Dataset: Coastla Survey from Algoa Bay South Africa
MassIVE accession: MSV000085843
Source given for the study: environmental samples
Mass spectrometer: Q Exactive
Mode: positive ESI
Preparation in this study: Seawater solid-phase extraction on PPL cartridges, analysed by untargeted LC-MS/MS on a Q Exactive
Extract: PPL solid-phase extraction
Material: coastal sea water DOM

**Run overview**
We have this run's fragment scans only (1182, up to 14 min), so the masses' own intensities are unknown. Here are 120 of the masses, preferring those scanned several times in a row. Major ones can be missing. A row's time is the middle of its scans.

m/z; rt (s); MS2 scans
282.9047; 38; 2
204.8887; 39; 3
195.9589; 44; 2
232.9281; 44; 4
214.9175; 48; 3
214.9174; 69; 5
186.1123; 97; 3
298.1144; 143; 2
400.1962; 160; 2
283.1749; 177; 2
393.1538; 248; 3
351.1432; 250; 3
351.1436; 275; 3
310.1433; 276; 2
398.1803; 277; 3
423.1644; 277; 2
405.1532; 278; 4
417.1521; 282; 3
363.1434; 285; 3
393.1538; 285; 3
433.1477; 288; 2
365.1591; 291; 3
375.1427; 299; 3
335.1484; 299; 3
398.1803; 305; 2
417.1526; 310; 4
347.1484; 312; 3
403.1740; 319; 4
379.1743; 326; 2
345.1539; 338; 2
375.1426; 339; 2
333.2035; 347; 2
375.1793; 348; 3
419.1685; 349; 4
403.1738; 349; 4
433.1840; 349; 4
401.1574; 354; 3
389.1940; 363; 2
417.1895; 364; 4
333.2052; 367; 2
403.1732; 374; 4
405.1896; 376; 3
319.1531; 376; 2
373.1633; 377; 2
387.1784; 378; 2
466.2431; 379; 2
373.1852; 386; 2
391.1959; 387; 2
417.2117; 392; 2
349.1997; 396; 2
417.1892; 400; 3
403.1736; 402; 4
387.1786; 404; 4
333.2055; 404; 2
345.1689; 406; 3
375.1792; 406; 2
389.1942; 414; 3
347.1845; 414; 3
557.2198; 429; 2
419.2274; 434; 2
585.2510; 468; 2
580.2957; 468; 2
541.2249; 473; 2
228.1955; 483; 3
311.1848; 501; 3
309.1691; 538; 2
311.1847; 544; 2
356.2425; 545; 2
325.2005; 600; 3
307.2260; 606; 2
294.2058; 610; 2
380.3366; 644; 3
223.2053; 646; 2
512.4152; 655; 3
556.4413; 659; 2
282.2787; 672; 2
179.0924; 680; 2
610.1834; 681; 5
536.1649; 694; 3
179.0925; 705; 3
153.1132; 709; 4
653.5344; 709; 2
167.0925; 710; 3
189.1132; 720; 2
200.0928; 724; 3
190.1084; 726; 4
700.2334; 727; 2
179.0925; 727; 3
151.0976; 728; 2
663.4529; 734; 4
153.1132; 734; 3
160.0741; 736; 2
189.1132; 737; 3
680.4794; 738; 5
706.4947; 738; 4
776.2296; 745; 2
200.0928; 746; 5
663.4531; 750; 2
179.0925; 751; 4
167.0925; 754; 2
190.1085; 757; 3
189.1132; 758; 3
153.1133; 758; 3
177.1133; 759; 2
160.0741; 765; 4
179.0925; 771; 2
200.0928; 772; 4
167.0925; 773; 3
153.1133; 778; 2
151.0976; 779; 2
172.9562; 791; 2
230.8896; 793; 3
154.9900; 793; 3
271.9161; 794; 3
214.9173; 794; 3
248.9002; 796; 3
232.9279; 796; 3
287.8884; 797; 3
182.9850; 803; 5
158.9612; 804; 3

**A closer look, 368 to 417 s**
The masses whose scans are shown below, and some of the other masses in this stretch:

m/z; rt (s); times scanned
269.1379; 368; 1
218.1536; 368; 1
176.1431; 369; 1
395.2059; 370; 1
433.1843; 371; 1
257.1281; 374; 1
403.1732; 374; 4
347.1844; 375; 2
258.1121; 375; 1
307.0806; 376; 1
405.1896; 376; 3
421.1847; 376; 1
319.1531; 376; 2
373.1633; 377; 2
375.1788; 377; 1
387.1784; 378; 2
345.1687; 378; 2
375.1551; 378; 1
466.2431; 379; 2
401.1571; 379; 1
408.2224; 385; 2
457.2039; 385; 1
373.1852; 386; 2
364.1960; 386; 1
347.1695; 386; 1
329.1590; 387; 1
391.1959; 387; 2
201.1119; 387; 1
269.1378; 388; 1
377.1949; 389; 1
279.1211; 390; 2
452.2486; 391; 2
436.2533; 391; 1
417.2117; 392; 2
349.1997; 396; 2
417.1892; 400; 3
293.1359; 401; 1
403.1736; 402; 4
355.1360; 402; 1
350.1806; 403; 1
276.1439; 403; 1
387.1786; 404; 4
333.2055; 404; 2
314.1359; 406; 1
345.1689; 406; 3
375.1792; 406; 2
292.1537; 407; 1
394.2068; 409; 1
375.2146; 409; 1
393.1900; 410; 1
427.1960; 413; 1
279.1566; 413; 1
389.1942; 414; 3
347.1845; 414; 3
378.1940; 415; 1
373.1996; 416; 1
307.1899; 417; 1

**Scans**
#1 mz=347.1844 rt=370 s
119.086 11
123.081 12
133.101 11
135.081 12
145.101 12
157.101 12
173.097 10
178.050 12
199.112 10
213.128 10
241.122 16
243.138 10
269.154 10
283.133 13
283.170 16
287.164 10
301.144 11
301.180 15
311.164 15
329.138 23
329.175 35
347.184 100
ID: Ion formula C20H27O5+; adduct and structure open.
Peak formulas, by exact mass:
  347.184 precursor
  329.175 C20H25O4+ loss of H2O
  311.164 C20H23O3+ loss of 2 H2O
  301.180 C19H25O3+ loss of CH2O2
  301.144 C18H21O4+ loss of C2H6O
  287.164 C18H23O3+ loss of C2H4O2
  283.170 C19H23O2+ loss of CH2O2 + H2O
  283.133 C18H19O3+
  269.154 C18H21O2+ loss of C2H6O3
  243.138 C16H19O2+
  241.122 C16H17O2+
  213.128 C15H17O+
  199.112 C14H15O+
  173.097 C12H13O+
  157.101 C12H13+
  145.101 C11H13+
  135.081 C9H11O+
  133.101 C10H13+
  123.081 C8H11O+
  119.086 C9H11+

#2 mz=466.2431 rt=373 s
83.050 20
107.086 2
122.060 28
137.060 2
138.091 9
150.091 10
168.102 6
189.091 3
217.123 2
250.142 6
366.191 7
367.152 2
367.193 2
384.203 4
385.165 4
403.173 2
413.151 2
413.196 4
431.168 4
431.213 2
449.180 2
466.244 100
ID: Ion formula C24H36NO8+; adduct and structure open.
Peak formulas, by exact mass:
  466.244 precursor
  413.196 C24H29O6+ loss of 2 H2O + NH3
  385.165 C22H25O6+
  384.203 C19H30NO7+ loss of C5H6O
  366.191 C19H28NO6+
  217.123 C14H17O2+
  189.091 C12H13O2+
  168.102 C9H14NO2+
  150.091 C9H12NO+
  138.091 C8H12NO+
  137.060 C8H9O2+
  122.060 C7H8NO+
  107.086 C8H11+
  83.050 C5H7O+

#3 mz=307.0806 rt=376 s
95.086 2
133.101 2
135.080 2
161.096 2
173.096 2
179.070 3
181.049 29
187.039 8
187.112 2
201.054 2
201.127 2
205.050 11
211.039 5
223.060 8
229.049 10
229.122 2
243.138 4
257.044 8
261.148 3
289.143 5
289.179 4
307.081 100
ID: Ion formula C15H15O7+; adduct and structure open.
Peak formulas, by exact mass:
  307.081 precursor
  257.044 C14H9O5+
  229.049 C13H9O4+ loss of C2H6O3
  223.060 C11H11O5+ loss of C4H4O2
  211.039 C13H7O3+
  205.050 C11H9O4+
  201.054 C12H9O3+
  187.039 C11H7O3+
  181.049 C9H9O4+
  179.070 C10H11O3+
  173.096 C12H13O+
  161.096 C11H13O+
  135.080 C9H11O+
  95.086 C7H11+

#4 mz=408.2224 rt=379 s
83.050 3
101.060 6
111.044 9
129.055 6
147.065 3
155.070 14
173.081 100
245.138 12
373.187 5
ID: C18H34NO9+; most likely C18H30O9 as [M+NH4]+. No structure assigned.
Peak formulas, by exact mass:
  373.187 C18H29O8+ loss of H2O + NH3
  245.138 C12H21O5+
  173.081 C8H13O4+
  155.070 C8H11O3+
  129.055 C6H9O3+
  111.044 C6H7O2+
  101.060 C5H9O2+

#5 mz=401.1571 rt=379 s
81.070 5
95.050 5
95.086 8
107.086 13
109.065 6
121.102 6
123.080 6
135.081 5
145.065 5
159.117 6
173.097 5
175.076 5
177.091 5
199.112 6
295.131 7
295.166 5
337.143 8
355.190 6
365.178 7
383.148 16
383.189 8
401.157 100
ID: Ion formula C20H26NaO7+; adduct and structure open.
Peak formulas, by exact mass:
  401.157 precursor
  383.148 C20H24NaO6+ loss of H2O
  337.143 C19H22NaO4+ loss of CH2O2 + H2O
  295.131 C17H20NaO3+
  199.112 C14H15O+
  177.091 C11H13O2+
  175.076 C11H11O2+
  173.097 C12H13O+
  159.117 C12H15+
  145.065 C10H9O+
  135.081 C9H11O+
  123.080 C8H11O+
  121.102 C9H13+
  109.065 C7H9O+
  107.086 C8H11+
  95.086 C7H11+
  95.050 C6H7O+
  81.070 C6H9+

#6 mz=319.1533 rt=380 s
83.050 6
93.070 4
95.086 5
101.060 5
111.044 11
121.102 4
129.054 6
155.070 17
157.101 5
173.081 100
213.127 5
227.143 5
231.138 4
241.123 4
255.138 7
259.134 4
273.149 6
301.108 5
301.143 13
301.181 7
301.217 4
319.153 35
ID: Ion formula probably C18H23O5+.
Peak formulas, by exact mass:
  319.153 precursor
  301.143 C18H21O4+ loss of H2O
  273.149 C17H21O3+ loss of CH2O2
  259.134 C16H19O3+ loss of C2H4O2
  255.138 C17H19O2+ loss of CH2O2 + H2O
  231.138 C15H19O2+ loss of C3H4O3
  227.143 C16H19O+ loss of C2H4O4
  213.127 C15H17O+
  173.081 C8H13O4+
  157.101 C12H13+
  155.070 C8H11O3+
  129.054 C6H9O3+
  111.044 C6H7O2+
  101.060 C5H9O2+
  95.086 C7H11+
  83.050 C5H7O+

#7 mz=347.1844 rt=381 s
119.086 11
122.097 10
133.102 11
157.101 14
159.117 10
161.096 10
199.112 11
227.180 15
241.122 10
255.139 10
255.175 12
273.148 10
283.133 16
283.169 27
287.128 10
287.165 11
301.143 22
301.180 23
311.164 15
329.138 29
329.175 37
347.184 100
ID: Ion formula C20H27O5+; adduct and structure open.
Peak formulas, by exact mass:
  347.184 precursor
  329.175 C20H25O4+ loss of H2O
  311.164 C20H23O3+ loss of 2 H2O
  301.180 C19H25O3+ loss of CH2O2
  301.143 C18H21O4+ loss of C2H6O
  287.165 C18H23O3+ loss of C2H4O2
  287.128 C17H19O4+ loss of C3H8O
  283.169 C19H23O2+ loss of CH2O2 + H2O
  283.133 C18H19O3+
  273.148 C17H21O3+ loss of C3H6O2
  255.175 C18H23O+ loss of C2H4O4
  255.139 C17H19O2+ loss of C3H8O3
  241.122 C16H17O2+
  227.180 C17H23+
  199.112 C14H15O+
  161.096 C11H13O+
  159.117 C12H15+
  157.101 C12H13+
  133.102 C10H13+
  119.086 C9H11+

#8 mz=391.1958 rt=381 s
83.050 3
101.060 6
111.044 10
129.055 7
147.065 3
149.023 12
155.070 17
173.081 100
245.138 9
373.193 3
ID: Comes out with scan 4, and the two masses fit one molecule, C18H30O9, as [M+NH4]+ there and [M+H]+ here. The ion is then C18H31O9+.
Peak formulas, by exact mass:
  245.138 C12H21O5+
  173.081 C8H13O4+
  155.070 C8H11O3+
  149.023 C8H5O3+
  129.055 C6H9O3+
  111.044 C6H7O2+
  101.060 C5H9O2+

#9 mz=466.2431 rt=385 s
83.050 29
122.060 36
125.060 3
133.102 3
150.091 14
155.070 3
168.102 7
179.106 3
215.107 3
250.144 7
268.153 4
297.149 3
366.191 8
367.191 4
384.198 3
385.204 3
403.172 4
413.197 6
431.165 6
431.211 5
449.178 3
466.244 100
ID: Ion formula C24H36NO8+; adduct and structure open.
Peak formulas, by exact mass:
  466.244 precursor
  413.197 C24H29O6+ loss of 2 H2O + NH3
  366.191 C19H28NO6+
  250.144 C14H20NO3+
  215.107 C14H15O2+
  168.102 C9H14NO2+
  155.070 C8H11O3+
  150.091 C9H12NO+
  133.102 C10H13+
  125.060 C7H9O2+
  122.060 C7H8NO+
  83.050 C5H7O+

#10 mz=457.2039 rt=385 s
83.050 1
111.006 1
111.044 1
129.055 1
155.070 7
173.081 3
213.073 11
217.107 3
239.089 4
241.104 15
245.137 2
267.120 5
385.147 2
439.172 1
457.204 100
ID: C20H34NaO10+; most likely C20H34O10 as [M+Na]+. No structure assigned. Class: Carboxylic acids and derivatives. Another ion of the same compound would help confirm this.
Peak formulas, by exact mass:
  457.204 precursor
  385.147 C16H26NaO9+ loss of C4H8O
  267.120 C12H20NaO5+
  241.104 C10H18NaO5+
  239.089 C10H16NaO5+
  217.107 C10H17O5+
  213.073 C8H14NaO5+
  173.081 C8H13O4+
  155.070 C8H11O3+
  111.044 C6H7O2+
  83.050 C5H7O+

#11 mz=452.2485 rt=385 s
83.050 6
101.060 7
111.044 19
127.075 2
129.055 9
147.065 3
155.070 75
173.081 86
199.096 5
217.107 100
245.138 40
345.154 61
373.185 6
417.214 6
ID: C20H38NO10+; most likely C20H34O10 as [M+NH4]+. No structure assigned.
Peak formulas, by exact mass:
  417.214 C20H33O9+ loss of H2O + NH3
  373.185 C18H29O8+
  245.138 C12H21O5+
  217.107 C10H17O5+
  199.096 C10H15O4+
  173.081 C8H13O4+
  155.070 C8H11O3+
  129.055 C6H9O3+
  111.044 C6H7O2+
  101.060 C5H9O2+
  83.050 C5H7O+

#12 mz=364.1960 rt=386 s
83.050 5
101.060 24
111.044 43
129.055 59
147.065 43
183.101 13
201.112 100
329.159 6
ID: Tentatively 6-[4-(5-carboxypentanoyloxy)butoxy]-6-oxohexanoic acid, O=C(O)CCCCC(=O)OCCCCOC(=O)CCCCC(=O)O (C16H26O8, [M+NH4]+).
Peak formulas, by exact mass:
  329.159 C16H25O7+ loss of H2O + NH3
  201.112 C10H17O4+
  183.101 C10H15O3+
  147.065 C6H11O4+
  129.055 C6H9O3+
  111.044 C6H7O2+
  101.060 C5H9O2+
  83.050 C5H7O+
Structure candidates for C16H26O8 [M+NH4]+, most likely first:
  0.63 6-[4-(5-carboxypentanoyloxy)butoxy]-6-oxohexanoic acid, O=C(O)CCCCC(=O)OCCCCOC(=O)CCCCC(=O)O
  0.15 6-[3-(5-carboxypentanoyloxy)butoxy]-6-oxohexanoic acid, CC(CCOC(=O)CCCCC(=O)O)OC(=O)CCCCC(=O)O
  0.22 none of these

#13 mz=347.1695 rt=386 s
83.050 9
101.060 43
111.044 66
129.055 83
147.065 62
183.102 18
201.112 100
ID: Comes out with scan 12, and together they fit one molecule, C16H26O8, as [M+NH4]+ there and [M+H]+ here. That would make the ion C16H27O8+.
Peak formulas, by exact mass:
  201.112 C10H17O4+
  183.102 C10H15O3+
  147.065 C6H11O4+
  129.055 C6H9O3+
  111.044 C6H7O2+
  101.060 C5H9O2+
  83.050 C5H7O+

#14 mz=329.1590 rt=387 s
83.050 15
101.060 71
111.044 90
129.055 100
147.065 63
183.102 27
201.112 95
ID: Appears at about the same time as scan 12, and together they fit one molecule, C16H26O8, as [M+NH4]+ there and [M+H-H2O]+ here. That would make the ion C16H25O7+.
Peak formulas, by exact mass:
  201.112 C10H17O4+
  183.102 C10H15O3+
  147.065 C6H11O4+
  129.055 C6H9O3+
  111.044 C6H7O2+
  101.060 C5H9O2+
  83.050 C5H7O+
Structure candidates for C16H26O8 [M+H-H2O]+, most likely first:
  0.27 6-[4-(5-carboxypentanoyloxy)butoxy]-6-oxohexanoic acid, O=C(O)CCCCC(=O)OCCCCOC(=O)CCCCC(=O)O
  0.12 6-[3-(5-carboxypentanoyloxy)butoxy]-6-oxohexanoic acid, CC(CCOC(=O)CCCCC(=O)O)OC(=O)CCCCC(=O)O
  0.12 CC(COC(=O)CCCCC(=O)O)COC(=O)CCCCC(=O)O
  0.49 none of these

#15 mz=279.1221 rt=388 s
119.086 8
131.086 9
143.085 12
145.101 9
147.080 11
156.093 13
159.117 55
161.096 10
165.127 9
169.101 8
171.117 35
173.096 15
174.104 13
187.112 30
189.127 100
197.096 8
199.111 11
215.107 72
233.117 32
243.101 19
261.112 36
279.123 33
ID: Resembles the [M+H]+ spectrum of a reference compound (CC1C(=O)OC2C1CCC1(C)C(=O)C(=O)C(O)C(C)C21, m/z 281.1384); the precursor differs by -H2. 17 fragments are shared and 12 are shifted. Likely C15H18O5, observed as [M+H]+. Probably two fewer hydrogens (one more ring or double bond); the site is not known. The link is tentative.
Peak formulas, by exact mass:
  279.123 precursor
  261.112 C15H17O4+ loss of H2O
  243.101 C15H15O3+ loss of 2 H2O
  233.117 C14H17O3+ loss of CH2O2
  215.107 C14H15O2+ loss of CH2O2 + H2O
  197.096 C14H13O+
  189.127 C13H17O+ loss of C2H2O4
  187.112 C13H15O+ loss of C2H4O4
  174.104 C12H14O+•
  173.096 C12H13O+
  171.117 C13H15+
  169.101 C13H13+
  161.096 C11H13O+
  159.117 C12H15+
  156.093 C12H12+•
  147.080 C10H11O+
  145.101 C11H13+
  143.085 C11H11+
  131.086 C10H11+
  119.086 C9H11+

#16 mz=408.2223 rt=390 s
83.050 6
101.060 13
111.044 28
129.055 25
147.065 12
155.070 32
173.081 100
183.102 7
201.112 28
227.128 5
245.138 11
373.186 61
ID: C18H34NO9+; most likely C18H30O9 as [M+NH4]+. No structure assigned.
Peak formulas, by exact mass:
  373.186 C18H29O8+ loss of H2O + NH3
  245.138 C12H21O5+
  227.128 C12H19O4+
  201.112 C10H17O4+
  183.102 C10H15O3+
  173.081 C8H13O4+
  155.070 C8H11O3+
  147.065 C6H11O4+
  129.055 C6H9O3+
  111.044 C6H7O2+
  101.060 C5H9O2+
  83.050 C5H7O+
Structure candidates for C18H30O9 [M+NH4]+, most likely first:
  0.13 O=C(O)CCCCC(=O)OCCCCOC(=O)CCCCC(=O)OCCO (in silico)
  0.87 none of these

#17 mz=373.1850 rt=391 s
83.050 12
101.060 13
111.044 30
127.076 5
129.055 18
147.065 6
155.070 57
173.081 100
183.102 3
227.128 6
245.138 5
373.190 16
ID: This mass peaks at the same time as that of scan 4, and the two masses fit one molecule, C18H30O9, as [M+NH4]+ there and [M+H-H2O]+ here. So this ion is probably C18H29O8+.
Peak formulas, by exact mass:
  373.190 precursor
  245.138 C12H21O5+
  227.128 C12H19O4+
  173.081 C8H13O4+
  155.070 C8H11O3+
  147.065 C6H11O4+
  129.055 C6H9O3+
  127.076 C7H11O2+
  111.044 C6H7O2+
  101.060 C5H9O2+
  83.050 C5H7O+

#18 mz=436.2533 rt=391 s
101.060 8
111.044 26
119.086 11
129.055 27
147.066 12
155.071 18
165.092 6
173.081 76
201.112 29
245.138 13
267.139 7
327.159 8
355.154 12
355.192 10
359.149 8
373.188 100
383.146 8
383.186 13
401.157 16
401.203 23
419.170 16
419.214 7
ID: C20H38NO9+; most likely C20H34O9 as [M+NH4]+. No structure assigned.
Peak formulas, by exact mass:
  373.188 C18H29O8+
  245.138 C12H21O5+
  201.112 C10H17O4+
  173.081 C8H13O4+
  165.092 C10H13O2+
  155.071 C8H11O3+
  147.066 C6H11O4+
  129.055 C6H9O3+
  119.086 C9H11+
  111.044 C6H7O2+
  101.060 C5H9O2+

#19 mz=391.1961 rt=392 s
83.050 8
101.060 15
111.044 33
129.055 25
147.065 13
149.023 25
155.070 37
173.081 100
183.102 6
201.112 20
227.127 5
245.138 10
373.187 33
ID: This mass peaks at the same time as that of scan 4, and the two masses fit one molecule, C18H30O9, as [M+NH4]+ there and [M+H]+ here. The ion is then C18H31O9+.
Peak formulas, by exact mass:
  373.187 C18H29O8+ loss of H2O
  245.138 C12H21O5+
  227.127 C12H19O4+
  201.112 C10H17O4+
  183.102 C10H15O3+
  173.081 C8H13O4+
  155.070 C8H11O3+
  149.023 C8H5O3+
  147.065 C6H11O4+
  129.055 C6H9O3+
  111.044 C6H7O2+
  101.060 C5H9O2+
  83.050 C5H7O+

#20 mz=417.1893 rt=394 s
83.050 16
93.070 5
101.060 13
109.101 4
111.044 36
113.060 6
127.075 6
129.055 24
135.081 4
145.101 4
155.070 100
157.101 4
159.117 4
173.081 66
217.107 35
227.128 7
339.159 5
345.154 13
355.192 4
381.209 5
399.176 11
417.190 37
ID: Ion formula C23H29O7+; adduct and structure open.
Peak formulas, by exact mass:
  417.190 precursor
  339.159 C21H23O4+ loss of C2H6O3
  227.128 C12H19O4+
  217.107 C10H17O5+
  173.081 C8H13O4+
  159.117 C12H15+
  157.101 C12H13+
  155.070 C8H11O3+
  135.081 C9H11O+
  129.055 C6H9O3+
  127.075 C7H11O2+
  113.060 C6H9O2+
  111.044 C6H7O2+
  101.060 C5H9O2+
  93.070 C7H9+
  83.050 C5H7O+

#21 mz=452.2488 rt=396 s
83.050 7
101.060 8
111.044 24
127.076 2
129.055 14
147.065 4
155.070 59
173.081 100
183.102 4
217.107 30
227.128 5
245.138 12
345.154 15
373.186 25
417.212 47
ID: C20H38NO10+; most likely C20H34O10 as [M+NH4]+. No structure assigned.
Peak formulas, by exact mass:
  417.212 C20H33O9+ loss of H2O + NH3
  373.186 C18H29O8+
  245.138 C12H21O5+
  227.128 C12H19O4+
  217.107 C10H17O5+
  183.102 C10H15O3+
  173.081 C8H13O4+
  155.070 C8H11O3+
  129.055 C6H9O3+
  111.044 C6H7O2+
  101.060 C5H9O2+
  83.050 C5H7O+

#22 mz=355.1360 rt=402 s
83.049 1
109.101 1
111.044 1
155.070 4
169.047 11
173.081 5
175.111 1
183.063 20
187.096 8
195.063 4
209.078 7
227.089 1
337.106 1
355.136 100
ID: C15H24NaO8+; most likely C15H24O8 as [M+Na]+. No structure assigned.
Peak formulas, by exact mass:
  355.136 precursor
  227.089 C9H16NaO5+
  209.078 C9H14NaO4+
  195.063 C8H12NaO4+
  187.096 C9H15O4+
  183.063 C7H12NaO4+
  173.081 C8H13O4+
  169.047 C6H10NaO4+
  155.070 C8H11O3+
  111.044 C6H7O2+

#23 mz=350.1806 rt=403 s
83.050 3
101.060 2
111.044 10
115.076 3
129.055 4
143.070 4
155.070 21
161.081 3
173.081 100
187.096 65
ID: Elutes with scan 22, and the two masses fit one molecule, C15H24O8, as [M+Na]+ there and [M+NH4]+ here. The ion is then C15H28NO8+.
Peak formulas, by exact mass:
  187.096 C9H15O4+
  173.081 C8H13O4+
  155.070 C8H11O3+
  129.055 C6H9O3+
  111.044 C6H7O2+

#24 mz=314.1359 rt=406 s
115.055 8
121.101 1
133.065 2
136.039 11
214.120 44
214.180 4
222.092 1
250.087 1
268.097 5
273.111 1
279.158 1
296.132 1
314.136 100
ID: Ion formula probably C16H21NNaO4+.
Peak formulas, by exact mass:
  314.136 precursor
  214.120 C12H17NNaO+
  136.039 C7H6NO2+
  133.065 C9H9O+
  115.055 C9H7+

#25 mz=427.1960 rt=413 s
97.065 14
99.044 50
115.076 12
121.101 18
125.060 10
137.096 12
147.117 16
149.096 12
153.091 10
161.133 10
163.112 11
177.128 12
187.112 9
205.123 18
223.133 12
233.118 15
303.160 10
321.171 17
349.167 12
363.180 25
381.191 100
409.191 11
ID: Ion formula probably C21H31O9+.
Peak formulas, by exact mass:
  381.191 C20H29O7+ loss of CH2O2
  363.180 C20H27O6+ loss of CH2O2 + H2O
  321.171 C18H25O5+
  303.160 C18H23O4+
  233.118 C14H17O3+
  223.133 C13H19O3+
  205.123 C13H17O2+
  187.112 C13H15O+
  177.128 C12H17O+
  163.112 C11H15O+
  161.133 C12H17+
  153.091 C9H13O2+
  149.096 C10H13O+
  147.117 C11H15+
  137.096 C9H13O+
  125.060 C7H9O2+
  121.101 C9H13+
  115.076 C6H11O2+
  99.044 C5H7O2+
  97.065 C6H9O+

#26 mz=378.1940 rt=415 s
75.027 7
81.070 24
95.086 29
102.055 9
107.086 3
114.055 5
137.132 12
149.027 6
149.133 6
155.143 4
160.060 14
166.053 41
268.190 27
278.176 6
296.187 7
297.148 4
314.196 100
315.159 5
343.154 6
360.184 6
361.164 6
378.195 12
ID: C17H32NO6S+; most likely C17H31NO6S as [M+H]+. No structure assigned.
Peak formulas, by exact mass:
  378.195 precursor
  360.184 C17H30NO5S+ loss of H2O
  314.196 C16H28NO5+ loss of CH4OS
  296.187 C16H26NO4+
  278.176 C16H24NO3+
  268.190 C15H26NO3+
  166.053 C5H12NO3S+
  160.060 C6H10NO4+
  149.133 C11H17+
  149.027 C5H9O3S+
  137.132 C10H17+
  114.055 C5H8NO2+
  102.055 C4H8NO2+
  95.086 C7H11+
  81.070 C6H9+
  75.027 C3H7S+

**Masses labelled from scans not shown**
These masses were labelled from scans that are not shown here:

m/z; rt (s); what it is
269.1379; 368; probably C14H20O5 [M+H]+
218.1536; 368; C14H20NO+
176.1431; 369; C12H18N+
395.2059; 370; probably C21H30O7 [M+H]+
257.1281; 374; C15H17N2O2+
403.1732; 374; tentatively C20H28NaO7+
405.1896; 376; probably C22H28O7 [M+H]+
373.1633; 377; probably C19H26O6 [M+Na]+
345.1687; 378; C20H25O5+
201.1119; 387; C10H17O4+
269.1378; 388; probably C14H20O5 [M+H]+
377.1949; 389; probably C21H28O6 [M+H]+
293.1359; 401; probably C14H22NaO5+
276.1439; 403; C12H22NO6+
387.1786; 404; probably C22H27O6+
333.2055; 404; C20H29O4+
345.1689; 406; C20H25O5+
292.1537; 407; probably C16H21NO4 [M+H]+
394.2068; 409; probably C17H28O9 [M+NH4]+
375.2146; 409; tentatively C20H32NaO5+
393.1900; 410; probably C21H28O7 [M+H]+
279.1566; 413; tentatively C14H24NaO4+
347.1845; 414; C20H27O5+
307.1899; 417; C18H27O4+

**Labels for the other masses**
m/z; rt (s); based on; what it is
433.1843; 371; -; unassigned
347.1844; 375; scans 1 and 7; C20H27O5+
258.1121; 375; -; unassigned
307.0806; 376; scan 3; C15H15O7+
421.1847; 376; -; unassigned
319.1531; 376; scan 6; tentatively C18H23O5+
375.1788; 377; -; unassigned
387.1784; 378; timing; probably [M+H-H2O]+ of the molecule that gives 405.1896 (C22H28O7)
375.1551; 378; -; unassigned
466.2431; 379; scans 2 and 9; C24H36NO8+
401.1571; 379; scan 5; C20H26NaO7+
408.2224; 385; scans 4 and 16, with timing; probably [M+NH4]+ of the molecule that gives 391.1959 (C18H30O9)
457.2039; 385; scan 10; probably C20H34O10 [M+Na]+
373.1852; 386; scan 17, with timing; probably [M+H-H2O]+ of the molecule that gives 391.1959 (C18H30O9)
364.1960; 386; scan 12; tentatively 6-[4-(5-carboxypentanoyloxy)butoxy]-6-oxohexanoic acid, C16H26O8 [M+NH4]+, usually a lab contaminant
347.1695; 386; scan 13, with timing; probably [M+H]+ of the molecule that gives 364.1960 (C16H26O8), usually a lab contaminant
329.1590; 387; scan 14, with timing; probably [M+H-H2O]+ of the molecule that gives 364.1960 (C16H26O8), usually a lab contaminant
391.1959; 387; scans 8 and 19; probably C18H30O9 [M+H]+
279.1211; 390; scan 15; probably C15H18O5 [M+H]+
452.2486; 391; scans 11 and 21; probably C20H34O10 [M+NH4]+
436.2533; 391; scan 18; probably C20H34O9 [M+NH4]+
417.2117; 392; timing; probably [M+H-H2O]+ of the molecule that gives 452.2486 (C20H34O10)
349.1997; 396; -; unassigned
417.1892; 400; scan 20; C23H29O7+
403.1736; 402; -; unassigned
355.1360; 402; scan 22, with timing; probably [M+Na]+ of the molecule that gives 350.1806 (C15H24O8)
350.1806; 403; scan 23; probably C15H24O8 [M+NH4]+
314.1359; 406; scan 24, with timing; probably [M+Na]+ of the molecule that gives 292.1537 (C16H21NO4)
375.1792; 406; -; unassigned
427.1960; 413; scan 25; tentatively C21H31O9+
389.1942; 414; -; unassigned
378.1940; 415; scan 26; probably C17H31NO6S [M+H]+
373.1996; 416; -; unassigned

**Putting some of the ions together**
- At 376 s, 2 masses probably come from one molecule, C22H28O7: 405.1896 [M+H]+ and 387.1784 [M+H-H2O]+.
- At 386 s, 3 masses probably come from one molecule, tentatively 6-[4-(5-carboxypentanoyloxy)butoxy]-6-oxohexanoic acid (C16H26O8), usually a lab contaminant: 364.1960 [M+NH4]+, 347.1695 [M+H]+ and 329.1590 [M+H-H2O]+.
- At 387 s, 3 masses probably come from one molecule, C18H30O9: 391.1959 [M+H]+, 408.2224 [M+NH4]+ and 373.1852 [M+H-H2O]+.
- At 391 s, 2 masses probably come from one molecule, C20H34O10: 452.2486 [M+NH4]+ and 417.2117 [M+H-H2O]+.
- At 403 s, 2 masses probably come from one molecule, C15H24O8: 350.1806 [M+NH4]+ and 355.1360 [M+Na]+.
- At 407 s, 2 masses probably come from one molecule, C16H21NO4: 292.1537 [M+H]+ and 314.1359 [M+Na]+.